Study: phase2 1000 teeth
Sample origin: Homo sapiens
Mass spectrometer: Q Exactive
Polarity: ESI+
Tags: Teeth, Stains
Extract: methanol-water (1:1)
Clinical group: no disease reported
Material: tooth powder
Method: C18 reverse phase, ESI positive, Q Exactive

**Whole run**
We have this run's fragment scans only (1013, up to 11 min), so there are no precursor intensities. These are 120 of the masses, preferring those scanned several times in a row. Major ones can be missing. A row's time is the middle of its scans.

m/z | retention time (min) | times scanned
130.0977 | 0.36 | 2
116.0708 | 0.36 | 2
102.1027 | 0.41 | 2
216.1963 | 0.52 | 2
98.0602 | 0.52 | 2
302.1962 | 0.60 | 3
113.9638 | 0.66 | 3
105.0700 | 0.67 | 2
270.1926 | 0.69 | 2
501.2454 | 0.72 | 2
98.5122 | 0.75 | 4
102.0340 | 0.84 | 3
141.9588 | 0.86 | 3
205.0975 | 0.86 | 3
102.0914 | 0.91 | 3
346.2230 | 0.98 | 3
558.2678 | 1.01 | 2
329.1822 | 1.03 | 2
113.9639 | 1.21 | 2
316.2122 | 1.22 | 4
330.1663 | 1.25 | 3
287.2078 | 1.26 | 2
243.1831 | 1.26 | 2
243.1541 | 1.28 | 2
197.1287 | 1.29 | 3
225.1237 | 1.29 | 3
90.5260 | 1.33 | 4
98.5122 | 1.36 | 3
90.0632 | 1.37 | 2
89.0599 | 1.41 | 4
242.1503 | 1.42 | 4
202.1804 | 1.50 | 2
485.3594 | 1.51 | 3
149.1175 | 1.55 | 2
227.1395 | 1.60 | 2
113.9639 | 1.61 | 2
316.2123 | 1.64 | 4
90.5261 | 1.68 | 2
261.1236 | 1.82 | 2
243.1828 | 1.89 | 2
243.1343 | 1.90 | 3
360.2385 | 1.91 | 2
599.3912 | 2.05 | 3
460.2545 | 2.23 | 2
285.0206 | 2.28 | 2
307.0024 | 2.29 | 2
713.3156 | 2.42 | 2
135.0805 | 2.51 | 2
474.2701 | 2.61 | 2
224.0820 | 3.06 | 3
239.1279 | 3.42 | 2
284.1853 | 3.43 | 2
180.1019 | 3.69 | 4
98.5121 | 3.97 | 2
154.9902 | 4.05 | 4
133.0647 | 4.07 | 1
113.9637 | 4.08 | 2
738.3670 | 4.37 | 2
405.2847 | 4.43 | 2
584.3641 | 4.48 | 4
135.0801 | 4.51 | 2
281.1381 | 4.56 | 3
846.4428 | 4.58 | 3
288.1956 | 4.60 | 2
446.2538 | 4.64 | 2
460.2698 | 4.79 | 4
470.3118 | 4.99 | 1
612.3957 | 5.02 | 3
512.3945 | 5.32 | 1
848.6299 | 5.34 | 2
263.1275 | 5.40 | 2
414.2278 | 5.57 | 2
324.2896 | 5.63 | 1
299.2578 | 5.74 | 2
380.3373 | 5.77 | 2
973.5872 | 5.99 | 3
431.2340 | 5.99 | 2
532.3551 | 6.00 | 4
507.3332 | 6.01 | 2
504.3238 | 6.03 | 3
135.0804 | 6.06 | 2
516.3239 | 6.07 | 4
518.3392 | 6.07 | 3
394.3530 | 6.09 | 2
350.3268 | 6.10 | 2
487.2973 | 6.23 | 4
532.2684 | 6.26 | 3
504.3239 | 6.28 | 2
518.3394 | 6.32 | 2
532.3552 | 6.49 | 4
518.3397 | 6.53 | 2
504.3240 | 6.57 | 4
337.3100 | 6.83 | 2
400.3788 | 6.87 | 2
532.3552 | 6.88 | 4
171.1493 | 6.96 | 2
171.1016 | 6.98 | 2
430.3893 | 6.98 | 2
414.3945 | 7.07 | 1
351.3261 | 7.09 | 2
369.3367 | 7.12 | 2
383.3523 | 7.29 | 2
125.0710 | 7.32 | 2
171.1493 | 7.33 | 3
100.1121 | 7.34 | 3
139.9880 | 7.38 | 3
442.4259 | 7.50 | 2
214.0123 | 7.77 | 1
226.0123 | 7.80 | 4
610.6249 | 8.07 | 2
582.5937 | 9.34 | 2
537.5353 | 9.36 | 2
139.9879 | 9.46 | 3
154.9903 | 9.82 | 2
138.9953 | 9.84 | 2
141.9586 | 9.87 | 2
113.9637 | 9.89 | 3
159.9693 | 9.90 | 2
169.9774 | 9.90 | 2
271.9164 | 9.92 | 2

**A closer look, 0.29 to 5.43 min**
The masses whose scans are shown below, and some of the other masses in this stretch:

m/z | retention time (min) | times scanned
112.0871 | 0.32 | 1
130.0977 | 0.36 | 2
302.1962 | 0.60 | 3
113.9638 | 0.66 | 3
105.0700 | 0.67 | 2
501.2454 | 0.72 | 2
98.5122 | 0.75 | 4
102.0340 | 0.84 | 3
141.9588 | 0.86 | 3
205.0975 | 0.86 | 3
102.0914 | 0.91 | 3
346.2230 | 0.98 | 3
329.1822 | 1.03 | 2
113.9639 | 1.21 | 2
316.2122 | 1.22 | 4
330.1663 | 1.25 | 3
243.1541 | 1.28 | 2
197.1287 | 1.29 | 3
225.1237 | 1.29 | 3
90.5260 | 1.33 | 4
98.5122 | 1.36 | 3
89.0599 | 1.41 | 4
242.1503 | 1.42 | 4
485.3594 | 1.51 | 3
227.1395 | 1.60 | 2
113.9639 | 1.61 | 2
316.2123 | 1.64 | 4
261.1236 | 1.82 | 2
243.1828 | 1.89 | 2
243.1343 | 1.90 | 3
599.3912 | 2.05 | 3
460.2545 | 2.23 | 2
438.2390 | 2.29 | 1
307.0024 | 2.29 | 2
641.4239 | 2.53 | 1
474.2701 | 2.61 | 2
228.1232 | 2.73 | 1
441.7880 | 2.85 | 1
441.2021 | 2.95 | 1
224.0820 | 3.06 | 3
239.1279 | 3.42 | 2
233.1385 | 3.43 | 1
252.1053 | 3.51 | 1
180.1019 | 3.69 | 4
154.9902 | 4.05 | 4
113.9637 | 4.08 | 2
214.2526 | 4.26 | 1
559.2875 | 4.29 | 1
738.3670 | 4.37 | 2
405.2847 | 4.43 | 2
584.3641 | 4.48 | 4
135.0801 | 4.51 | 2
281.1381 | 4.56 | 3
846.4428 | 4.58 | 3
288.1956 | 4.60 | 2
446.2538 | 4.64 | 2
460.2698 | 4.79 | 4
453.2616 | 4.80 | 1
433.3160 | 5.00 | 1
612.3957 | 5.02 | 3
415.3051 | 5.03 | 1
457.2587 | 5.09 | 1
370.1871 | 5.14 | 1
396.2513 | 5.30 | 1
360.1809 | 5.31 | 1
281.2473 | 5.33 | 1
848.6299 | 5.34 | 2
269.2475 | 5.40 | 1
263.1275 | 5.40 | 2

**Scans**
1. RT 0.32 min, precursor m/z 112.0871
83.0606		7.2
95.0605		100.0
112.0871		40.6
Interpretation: [M+H]+ of C5H9N3: Histamine, NCCc1c[nH]cn1. Confidence 0.97. Likely class: Organonitrogen compounds.
Ranked candidates for C5H9N3 [M+H]+: Histamine, NCCc1c[nH]cn1 (97%); other (3%)
Peaks: 83.0606 C4H7N2+ (loss of CH3N); 95.0605 C5H7N2+ (loss of NH3); 112.0871 C5H10N3+ (precursor)

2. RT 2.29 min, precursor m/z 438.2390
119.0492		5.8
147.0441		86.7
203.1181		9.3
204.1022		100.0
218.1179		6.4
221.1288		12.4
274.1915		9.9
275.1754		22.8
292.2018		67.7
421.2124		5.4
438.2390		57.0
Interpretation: C25H31N3O4, [M+H]+: Dicoumaroyl Spermidine or an isomer (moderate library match). C(CCNCCCNC(=O)C=Cc1ccc(O)cc1)CNC(=O)C=Cc1ccc(O)cc1. Class: Benzenoids > Benzene and substituted derivatives.
Peaks: 119.0492 C8H7O+; 147.0441 C9H7O2+; 203.1181 C12H15N2O+; 204.1022 C12H14NO2+; 221.1288 C12H17N2O2+; 274.1915 C16H24N3O+; 275.1754 C16H23N2O2+; 292.2018 C16H26N3O2+; 421.2124 C25H29N2O4+ (loss of NH3); 438.2390 C25H32N3O4+ (precursor)

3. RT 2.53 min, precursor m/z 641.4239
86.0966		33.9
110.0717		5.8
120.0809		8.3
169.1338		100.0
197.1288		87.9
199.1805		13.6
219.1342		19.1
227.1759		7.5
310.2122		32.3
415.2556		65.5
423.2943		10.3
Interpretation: Likely formula C31H56N6O8 ([M+H]+, ion C31H57N6O8+). Confidence 0.99. Likely class: Polypeptides.
Peaks: 86.0966 C5H12N+; 110.0717 C5H8N3+; 120.0809 C8H10N+; 169.1338 C9H17N2O+; 197.1288 C10H17N2O2+; 199.1805 C11H23N2O+; 219.1342 C9H19N2O4+; 227.1759 C12H23N2O2+; 310.2122 C16H28N3O3+; 415.2556 C19H35N4O6+

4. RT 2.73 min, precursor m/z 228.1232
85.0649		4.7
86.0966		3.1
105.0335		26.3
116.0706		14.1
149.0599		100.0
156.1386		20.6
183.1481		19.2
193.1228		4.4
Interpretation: Composition C11H18NO4+; not identified further. Confidence 0.99.
Peaks: 85.0649 C5H9O+; 105.0335 C7H5O+; 149.0599 C9H9O2+; 156.1386 C9H18NO+ (loss of C2O3)

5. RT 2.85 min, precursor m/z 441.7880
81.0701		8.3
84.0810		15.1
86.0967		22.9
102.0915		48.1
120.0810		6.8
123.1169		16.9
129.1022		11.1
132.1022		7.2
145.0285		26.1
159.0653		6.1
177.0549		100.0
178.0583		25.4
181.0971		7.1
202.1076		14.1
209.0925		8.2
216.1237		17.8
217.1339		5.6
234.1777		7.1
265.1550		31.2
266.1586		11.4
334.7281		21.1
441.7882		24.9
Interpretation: By mass alone: 132.1022 C6H14NO2+, 129.1022 C6H13N2O+, 123.1169 C9H15+, 120.0810 C8H10N+, 102.0915 C5H12NO+, 86.0967 C5H12N+, 84.0810 C5H10N+, 81.0701 C6H9+. Often a marker: 86.0967 (leucine or isoleucine immonium), 84.0810 (lysine or pipecolate immonium); isomers are possible. No confident formula. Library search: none.

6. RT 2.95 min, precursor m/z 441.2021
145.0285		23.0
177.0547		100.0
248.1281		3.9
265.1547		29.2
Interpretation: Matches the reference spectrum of Diferuloyl putrescine. Formula C24H28N2O6, ion [M+H]+, structure COc1cc(C=CC(=O)NCCCCNC(=O)C=Cc2ccc(O)c(OC)c2)ccc1O. Compound class: Benzenoids / Phenols.
Peaks: 145.0285 C9H5O2+; 177.0547 C10H9O3+ feruloyl acylium; 248.1281 C14H18NO3+ (piece *CCCCNC(=O)C=Cc1ccc(O)c(OC)c1); 265.1547 C14H21N2O3+ (piece *NCCCCNC(=O)C=Cc1ccc(O)c(OC)c1)

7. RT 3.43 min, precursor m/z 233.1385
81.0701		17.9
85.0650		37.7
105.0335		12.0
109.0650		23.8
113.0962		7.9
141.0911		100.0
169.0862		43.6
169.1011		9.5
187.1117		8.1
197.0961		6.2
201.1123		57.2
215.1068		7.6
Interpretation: Likely formula C11H20O5 ([M+H]+, ion C11H21O5+). Confidence 0.98.
Peaks: 81.0701 C6H9+; 85.0650 C5H9O+; 105.0335 C7H5O+; 109.0650 C7H9O+; 113.0962 C7H13O+; 141.0911 C8H13O2+ (loss of C3H8O3); 169.0862 C9H13O3+; 201.1123 C10H17O4+ (loss of CH4O)

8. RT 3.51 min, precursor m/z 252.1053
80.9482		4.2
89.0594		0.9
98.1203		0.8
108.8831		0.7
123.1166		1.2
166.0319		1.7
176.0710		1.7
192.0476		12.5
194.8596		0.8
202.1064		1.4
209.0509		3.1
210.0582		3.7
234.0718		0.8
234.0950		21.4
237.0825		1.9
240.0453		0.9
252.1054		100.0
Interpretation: Likely formula C13H17NO2S ([M+H]+, ion C13H18NO2S+). Confidence 0.93.
Peaks: 123.1166 C9H15+; 166.0319 C8H8NOS+ (loss of C5H10O); 176.0710 C10H10NO2+ (loss of C3H8S); 192.0476 C10H10NOS+ (loss of C3H8O); 209.0509 C10H11NO2S+•; 210.0582 C10H12NO2S+ (loss of C3H6); 234.0950 C13H16NOS+ (loss of H2O); 252.1054 C13H18NO2S+ (precursor)

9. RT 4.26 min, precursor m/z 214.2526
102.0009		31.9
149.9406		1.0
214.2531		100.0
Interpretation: Tentative composition C14H32N+.

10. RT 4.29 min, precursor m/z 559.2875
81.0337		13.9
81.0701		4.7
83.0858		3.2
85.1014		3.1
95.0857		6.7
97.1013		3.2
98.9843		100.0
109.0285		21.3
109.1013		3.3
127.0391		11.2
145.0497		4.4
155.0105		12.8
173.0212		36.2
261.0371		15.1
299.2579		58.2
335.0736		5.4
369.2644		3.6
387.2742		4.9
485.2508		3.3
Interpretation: A weak lead: LPI 15:0, C24H47O12P, [M+H]+. Confidence 0.59.
Peaks: 81.0337 C5H5O+; 81.0701 C6H9+; 95.0857 C7H11+; 98.9843 H4O4P+; 109.0285 C6H5O2+; 127.0391 C6H7O3+; 145.0497 C6H9O4+; 155.0105 C3H8O5P+; 173.0212 C3H10O6P+; 261.0371 C6H14O9P+; 299.2579 C18H35O3+; 335.0736 C9H20O11P+; 387.2742 C21H39O6+

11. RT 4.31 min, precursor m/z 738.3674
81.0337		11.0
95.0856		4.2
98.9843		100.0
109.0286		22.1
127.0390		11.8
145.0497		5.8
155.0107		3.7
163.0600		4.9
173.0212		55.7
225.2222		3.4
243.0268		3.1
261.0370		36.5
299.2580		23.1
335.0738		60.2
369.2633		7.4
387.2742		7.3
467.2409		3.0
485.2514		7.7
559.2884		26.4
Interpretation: By mass alone: 127.0390 C6H7O3+, 109.0286 C6H5O2+, 81.0337 C5H5O+. Candidate ion formulas, none certain: C30H61NO17P+, score 0.26. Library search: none.

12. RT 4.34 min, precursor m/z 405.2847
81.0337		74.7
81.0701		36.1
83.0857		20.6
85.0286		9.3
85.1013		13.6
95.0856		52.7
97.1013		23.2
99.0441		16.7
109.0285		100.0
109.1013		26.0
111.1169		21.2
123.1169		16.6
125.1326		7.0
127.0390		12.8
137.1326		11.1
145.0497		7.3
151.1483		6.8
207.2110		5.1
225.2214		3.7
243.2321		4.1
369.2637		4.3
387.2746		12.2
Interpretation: Composition C21H41O7+; not identified further. Confidence 1.00.
Peaks: 81.0337 C5H5O+; 81.0701 C6H9+; 83.0857 C6H11+; 85.0286 C4H5O2+; 85.1013 C6H13+; 95.0856 C7H11+; 97.1013 C7H13+; 99.0441 C5H7O2+; 109.0285 C6H5O2+; 109.1013 C8H13+; 111.1169 C8H15+; 123.1169 C9H15+; 125.1326 C9H17+; 127.0390 C6H7O3+; 137.1326 C10H17+; 145.0497 C6H9O4+; 151.1483 C11H19+; 207.2110 C15H27+; 243.2321 C15H31O2+; 369.2637 C21H37O5+ (loss of 2 H2O); 387.2746 C21H39O6+ (loss of H2O)

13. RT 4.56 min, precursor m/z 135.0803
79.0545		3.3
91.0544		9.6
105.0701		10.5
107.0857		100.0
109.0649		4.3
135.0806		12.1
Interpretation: Composition C9H11O+; not identified further. Confidence 1.00. Likely class: Benzene and substituted derivatives.
Peaks: 91.0544 C7H7+ (loss of C2H4O); 105.0701 C8H9+ (loss of CH2O); 107.0857 C8H11+ (loss of CO); 109.0649 C7H9O+ (loss of C2H2); 135.0806 C9H11O+ (precursor)

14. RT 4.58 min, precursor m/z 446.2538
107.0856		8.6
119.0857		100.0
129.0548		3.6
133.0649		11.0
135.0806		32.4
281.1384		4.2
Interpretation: Composition C25H36NO6+; not identified further. Confidence 1.00.
Peaks: 107.0856 C8H11+; 119.0857 C9H11+; 133.0649 C9H9O+; 135.0806 C9H11O+; 281.1384 C15H21O5+

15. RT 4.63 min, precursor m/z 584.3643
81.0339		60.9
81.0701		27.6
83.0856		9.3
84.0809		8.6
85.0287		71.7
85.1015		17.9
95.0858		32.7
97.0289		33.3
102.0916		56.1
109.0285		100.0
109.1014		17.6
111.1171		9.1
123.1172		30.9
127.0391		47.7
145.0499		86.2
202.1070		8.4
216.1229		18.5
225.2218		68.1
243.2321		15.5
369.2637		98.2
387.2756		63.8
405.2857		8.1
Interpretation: Composition C27H54NO12+; not identified further. Confidence 1.00.
Peaks: 81.0339 C5H5O+; 81.0701 C6H9+; 83.0856 C6H11+; 85.0287 C4H5O2+; 85.1015 C6H13+; 95.0858 C7H11+; 97.0289 C5H5O2+; 109.0285 C6H5O2+; 109.1014 C8H13+; 111.1171 C8H15+; 123.1172 C9H15+; 127.0391 C6H7O3+; 145.0499 C6H9O4+; 202.1070 C9H16NO4+; 216.1229 C10H18NO4+; 225.2218 C15H29O+; 243.2321 C15H31O2+; 387.2756 C21H39O6+; 405.2857 C21H41O7+

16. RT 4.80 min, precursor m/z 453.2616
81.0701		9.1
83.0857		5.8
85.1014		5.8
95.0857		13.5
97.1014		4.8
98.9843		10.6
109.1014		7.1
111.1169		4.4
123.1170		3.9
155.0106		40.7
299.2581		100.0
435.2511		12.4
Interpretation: Tentative composition C21H42O8P+. Confidence 0.70. Likely class: Glycerophospholipids.
Peaks: 81.0701 C6H9+; 83.0857 C6H11+; 85.1014 C6H13+; 95.0857 C7H11+; 97.1014 C7H13+; 98.9843 H4O4P+; 109.1014 C8H13+; 111.1169 C8H15+; 155.0106 C3H8O5P+; 299.2581 C18H35O3+; 435.2511 C21H40O7P+ (loss of H2O)

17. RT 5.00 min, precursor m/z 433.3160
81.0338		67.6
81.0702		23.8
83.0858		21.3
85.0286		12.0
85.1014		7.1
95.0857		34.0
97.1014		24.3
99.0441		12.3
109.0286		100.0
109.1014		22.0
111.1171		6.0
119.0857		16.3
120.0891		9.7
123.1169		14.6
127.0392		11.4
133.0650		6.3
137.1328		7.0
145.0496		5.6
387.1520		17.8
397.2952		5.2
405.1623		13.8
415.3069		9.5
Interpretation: Tentative composition C23H45O7+. Confidence 0.83.
Ranked candidates for C23H44O7 [M+H]+: CCCCCCCCCCCCCCCC(=O)OCC1OC(OC)C(O)C(O)C1O (14%); CCCCCCCCCCCCCC(=O)OCC1OC(OC(C)C)C(O)C(O)C1O (7%); CCCCCCCCCCCCCCCC(=O)OC1C(O)C(CO)OC(OC)C1O (7%); CCCCCCCCCCCCCCCC(=O)OC1C(CO)OC(OC)C(O)C1O (5%); other (67%)
Peaks: 81.0338 C5H5O+; 81.0702 C6H9+; 83.0858 C6H11+; 85.0286 C4H5O2+; 85.1014 C6H13+; 95.0857 C7H11+; 97.1014 C7H13+; 99.0441 C5H7O2+; 109.0286 C6H5O2+; 109.1014 C8H13+; 111.1171 C8H15+; 119.0857 C9H11+; 123.1169 C9H15+; 127.0392 C6H7O3+; 133.0650 C9H9O+; 137.1328 C10H17+; 145.0496 C6H9O4+; 397.2952 C23H41O5+ (loss of 2 H2O); 415.3069 C23H43O6+ (loss of H2O)

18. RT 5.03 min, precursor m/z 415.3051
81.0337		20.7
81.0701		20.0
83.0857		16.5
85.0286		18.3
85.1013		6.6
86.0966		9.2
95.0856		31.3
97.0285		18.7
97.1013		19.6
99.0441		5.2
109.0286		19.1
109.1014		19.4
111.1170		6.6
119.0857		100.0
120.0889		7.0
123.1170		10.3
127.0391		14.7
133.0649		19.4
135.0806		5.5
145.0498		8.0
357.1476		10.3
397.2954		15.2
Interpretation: Tentative composition C23H43O6+. This ion alone may not settle the call. Confidence 0.78.
Peaks: 81.0337 C5H5O+; 81.0701 C6H9+; 83.0857 C6H11+; 85.0286 C4H5O2+; 85.1013 C6H13+; 95.0856 C7H11+; 97.0285 C5H5O2+; 97.1013 C7H13+; 99.0441 C5H7O2+; 109.0286 C6H5O2+; 109.1014 C8H13+; 111.1170 C8H15+; 119.0857 C9H11+; 123.1170 C9H15+; 127.0391 C6H7O3+; 133.0649 C9H9O+; 135.0806 C9H11O+; 145.0498 C6H9O4+; 397.2954 C23H41O5+ (loss of H2O)

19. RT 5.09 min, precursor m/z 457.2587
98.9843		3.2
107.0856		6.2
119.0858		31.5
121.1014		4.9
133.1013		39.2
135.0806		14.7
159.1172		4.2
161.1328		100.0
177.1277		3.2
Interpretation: Tentative composition C27H37O6+. This ion alone may not settle the call. Confidence 0.78.
Peaks: 107.0856 C8H11+; 119.0858 C9H11+; 121.1014 C9H13+; 133.1013 C10H13+; 135.0806 C9H11O+; 159.1172 C12H15+; 161.1328 C12H17+

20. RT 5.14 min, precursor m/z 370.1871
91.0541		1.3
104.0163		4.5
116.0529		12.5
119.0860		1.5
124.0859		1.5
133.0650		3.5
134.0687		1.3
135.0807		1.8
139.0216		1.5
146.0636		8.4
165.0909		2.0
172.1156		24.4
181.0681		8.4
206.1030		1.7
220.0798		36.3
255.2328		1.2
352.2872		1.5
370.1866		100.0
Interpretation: Best formula C19H31NO2S2 as [M+H]+; not identified further.
Peaks: 104.0163 C3H6NOS+; 116.0529 C5H10NS+; 119.0860 C9H11+; 133.0650 C9H9O+; 135.0807 C9H11O+; 139.0216 C7H7OS+; 146.0636 C6H12NOS+; 165.0909 C10H13O2+; 172.1156 C9H18NS+; 181.0681 C10H13OS+; 206.1030 C9H20NS2+; 220.0798 C12H14NOS+; 370.1866 C19H32NO2S2+ (precursor)

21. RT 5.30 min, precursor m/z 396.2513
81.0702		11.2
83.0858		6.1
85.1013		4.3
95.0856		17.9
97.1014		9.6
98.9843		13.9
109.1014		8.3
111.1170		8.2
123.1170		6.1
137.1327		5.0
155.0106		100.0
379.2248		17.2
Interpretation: Tentative composition C18H39NO6P+. Confidence 0.81.
Peaks: 81.0702 C6H9+; 83.0858 C6H11+; 85.1013 C6H13+; 95.0856 C7H11+; 97.1014 C7H13+; 98.9843 H4O4P+; 109.1014 C8H13+; 111.1170 C8H15+; 123.1170 C9H15+; 137.1327 C10H17+; 155.0106 C3H8O5P+; 379.2248 C18H36O6P+ (loss of NH3)

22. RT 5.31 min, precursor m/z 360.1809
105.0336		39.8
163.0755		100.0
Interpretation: Composition C20H26NO5+; not identified further. Confidence 0.92. Likely class: Benzene and substituted derivatives.
Peaks: 105.0336 C7H5O+; 163.0755 C10H11O2+

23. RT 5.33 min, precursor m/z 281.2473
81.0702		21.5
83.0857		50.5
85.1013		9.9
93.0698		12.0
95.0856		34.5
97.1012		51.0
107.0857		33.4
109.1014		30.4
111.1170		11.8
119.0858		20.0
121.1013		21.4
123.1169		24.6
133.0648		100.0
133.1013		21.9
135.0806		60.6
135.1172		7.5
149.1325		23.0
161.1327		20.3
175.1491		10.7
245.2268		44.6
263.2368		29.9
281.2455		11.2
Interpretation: Composition C18H33O2+; not identified further. Confidence 1.00.
Peaks: 81.0702 C6H9+; 83.0857 C6H11+; 85.1013 C6H13+; 93.0698 C7H9+; 95.0856 C7H11+; 97.1012 C7H13+; 107.0857 C8H11+; 109.1014 C8H13+; 111.1170 C8H15+; 119.0858 C9H11+; 121.1013 C9H13+; 123.1169 C9H15+; 133.1013 C10H13+; 135.0806 C9H11O+; 135.1172 C10H15+; 149.1325 C11H17+; 245.2268 C18H29+ (loss of 2 H2O); 263.2368 C18H31O+ (loss of H2O); 281.2455 C18H33O2+ (precursor)

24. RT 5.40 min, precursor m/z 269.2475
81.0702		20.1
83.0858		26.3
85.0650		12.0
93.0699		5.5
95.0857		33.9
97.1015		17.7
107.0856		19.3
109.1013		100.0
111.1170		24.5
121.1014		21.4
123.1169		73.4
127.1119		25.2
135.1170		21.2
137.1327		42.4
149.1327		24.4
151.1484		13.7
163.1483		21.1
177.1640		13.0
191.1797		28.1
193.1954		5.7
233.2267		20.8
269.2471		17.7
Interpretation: Likely formula C17H32O2 ([M+H]+, ion C17H33O2+). Confidence 0.83.
Peaks: 81.0702 C6H9+; 83.0858 C6H11+; 85.0650 C5H9O+; 93.0699 C7H9+; 95.0857 C7H11+; 97.1015 C7H13+; 107.0856 C8H11+; 109.1013 C8H13+; 111.1170 C8H15+; 121.1014 C9H13+; 123.1169 C9H15+; 127.1119 C8H15O+; 135.1170 C10H15+; 137.1327 C10H17+; 151.1484 C11H19+; 191.1797 C14H23+; 193.1954 C14H25+ (loss of C3H8O2); 233.2267 C17H29+ (loss of 2 H2O); 269.2471 C17H33O2+ (precursor)

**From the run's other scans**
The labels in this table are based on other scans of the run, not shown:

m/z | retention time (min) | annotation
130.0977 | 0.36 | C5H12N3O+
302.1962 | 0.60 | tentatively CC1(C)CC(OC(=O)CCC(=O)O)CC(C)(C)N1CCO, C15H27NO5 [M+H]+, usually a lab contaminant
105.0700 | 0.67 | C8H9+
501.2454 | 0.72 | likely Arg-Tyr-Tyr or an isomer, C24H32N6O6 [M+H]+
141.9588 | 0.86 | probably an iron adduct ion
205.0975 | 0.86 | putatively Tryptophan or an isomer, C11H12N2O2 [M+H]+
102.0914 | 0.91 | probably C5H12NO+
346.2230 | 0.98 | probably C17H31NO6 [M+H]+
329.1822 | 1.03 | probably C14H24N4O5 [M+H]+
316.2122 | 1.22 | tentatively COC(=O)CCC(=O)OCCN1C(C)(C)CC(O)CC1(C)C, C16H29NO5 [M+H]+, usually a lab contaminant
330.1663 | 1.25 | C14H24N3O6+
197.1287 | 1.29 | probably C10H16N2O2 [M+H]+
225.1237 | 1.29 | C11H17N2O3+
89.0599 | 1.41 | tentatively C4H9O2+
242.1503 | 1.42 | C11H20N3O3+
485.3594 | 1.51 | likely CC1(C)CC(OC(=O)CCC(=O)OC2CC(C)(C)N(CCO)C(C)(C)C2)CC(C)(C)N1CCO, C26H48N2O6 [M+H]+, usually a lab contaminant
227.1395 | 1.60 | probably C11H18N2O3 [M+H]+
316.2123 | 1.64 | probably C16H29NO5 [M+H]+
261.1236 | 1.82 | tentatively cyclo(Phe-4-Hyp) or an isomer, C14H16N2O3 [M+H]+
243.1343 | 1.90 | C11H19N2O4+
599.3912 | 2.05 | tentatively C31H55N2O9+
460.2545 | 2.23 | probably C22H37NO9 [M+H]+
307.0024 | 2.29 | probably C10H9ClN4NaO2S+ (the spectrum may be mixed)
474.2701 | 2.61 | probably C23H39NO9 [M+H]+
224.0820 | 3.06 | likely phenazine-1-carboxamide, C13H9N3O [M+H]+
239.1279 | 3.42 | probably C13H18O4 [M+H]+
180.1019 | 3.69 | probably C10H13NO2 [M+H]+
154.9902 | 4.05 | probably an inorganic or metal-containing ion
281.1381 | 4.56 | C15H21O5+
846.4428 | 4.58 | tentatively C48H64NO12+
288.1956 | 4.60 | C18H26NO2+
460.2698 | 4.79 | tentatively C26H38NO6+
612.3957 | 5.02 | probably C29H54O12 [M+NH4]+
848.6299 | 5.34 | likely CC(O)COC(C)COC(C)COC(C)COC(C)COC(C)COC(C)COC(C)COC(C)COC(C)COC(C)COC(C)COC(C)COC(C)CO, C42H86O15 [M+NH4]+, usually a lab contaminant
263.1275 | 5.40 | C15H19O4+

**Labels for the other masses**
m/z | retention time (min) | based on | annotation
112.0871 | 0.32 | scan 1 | Histamine, C5H9N3 [M+H]+
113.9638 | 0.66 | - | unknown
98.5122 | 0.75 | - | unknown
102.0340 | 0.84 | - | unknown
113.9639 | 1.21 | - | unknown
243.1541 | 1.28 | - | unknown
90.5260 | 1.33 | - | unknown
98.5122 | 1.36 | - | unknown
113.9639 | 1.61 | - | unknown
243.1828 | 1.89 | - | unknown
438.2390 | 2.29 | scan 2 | tentatively Dicoumaroyl Spermidine or an isomer, C25H31N3O4 [M+H]+
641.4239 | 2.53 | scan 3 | probably C31H56N6O8 [M+H]+
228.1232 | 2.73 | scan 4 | C11H18NO4+
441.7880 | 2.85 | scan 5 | unknown
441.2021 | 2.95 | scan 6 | putatively Diferuloyl putrescine, C24H28N2O6 [M+H]+
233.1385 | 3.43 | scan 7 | probably C11H20O5 [M+H]+
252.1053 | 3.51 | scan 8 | probably C13H17NO2S [M+H]+
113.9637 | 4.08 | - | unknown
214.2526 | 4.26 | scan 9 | tentatively C14H32N+
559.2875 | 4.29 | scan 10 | tentatively LPI 15:0, C24H47O12P [M+H]+
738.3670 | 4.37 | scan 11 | unknown
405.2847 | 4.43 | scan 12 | C21H41O7+
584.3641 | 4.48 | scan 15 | C27H54NO12+
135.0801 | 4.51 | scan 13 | C9H11O+
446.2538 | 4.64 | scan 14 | C25H36NO6+
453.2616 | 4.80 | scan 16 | tentatively C21H42O8P+
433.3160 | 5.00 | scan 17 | tentatively C23H45O7+
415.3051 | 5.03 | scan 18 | tentatively C23H43O6+
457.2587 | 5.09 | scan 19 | tentatively C27H37O6+
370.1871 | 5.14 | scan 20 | probably C19H31NO2S2 [M+H]+
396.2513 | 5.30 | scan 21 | tentatively C18H39NO6P+
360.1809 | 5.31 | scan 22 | C20H26NO5+
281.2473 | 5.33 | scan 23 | C18H33O2+
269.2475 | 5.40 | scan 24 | probably C17H32O2 [M+H]+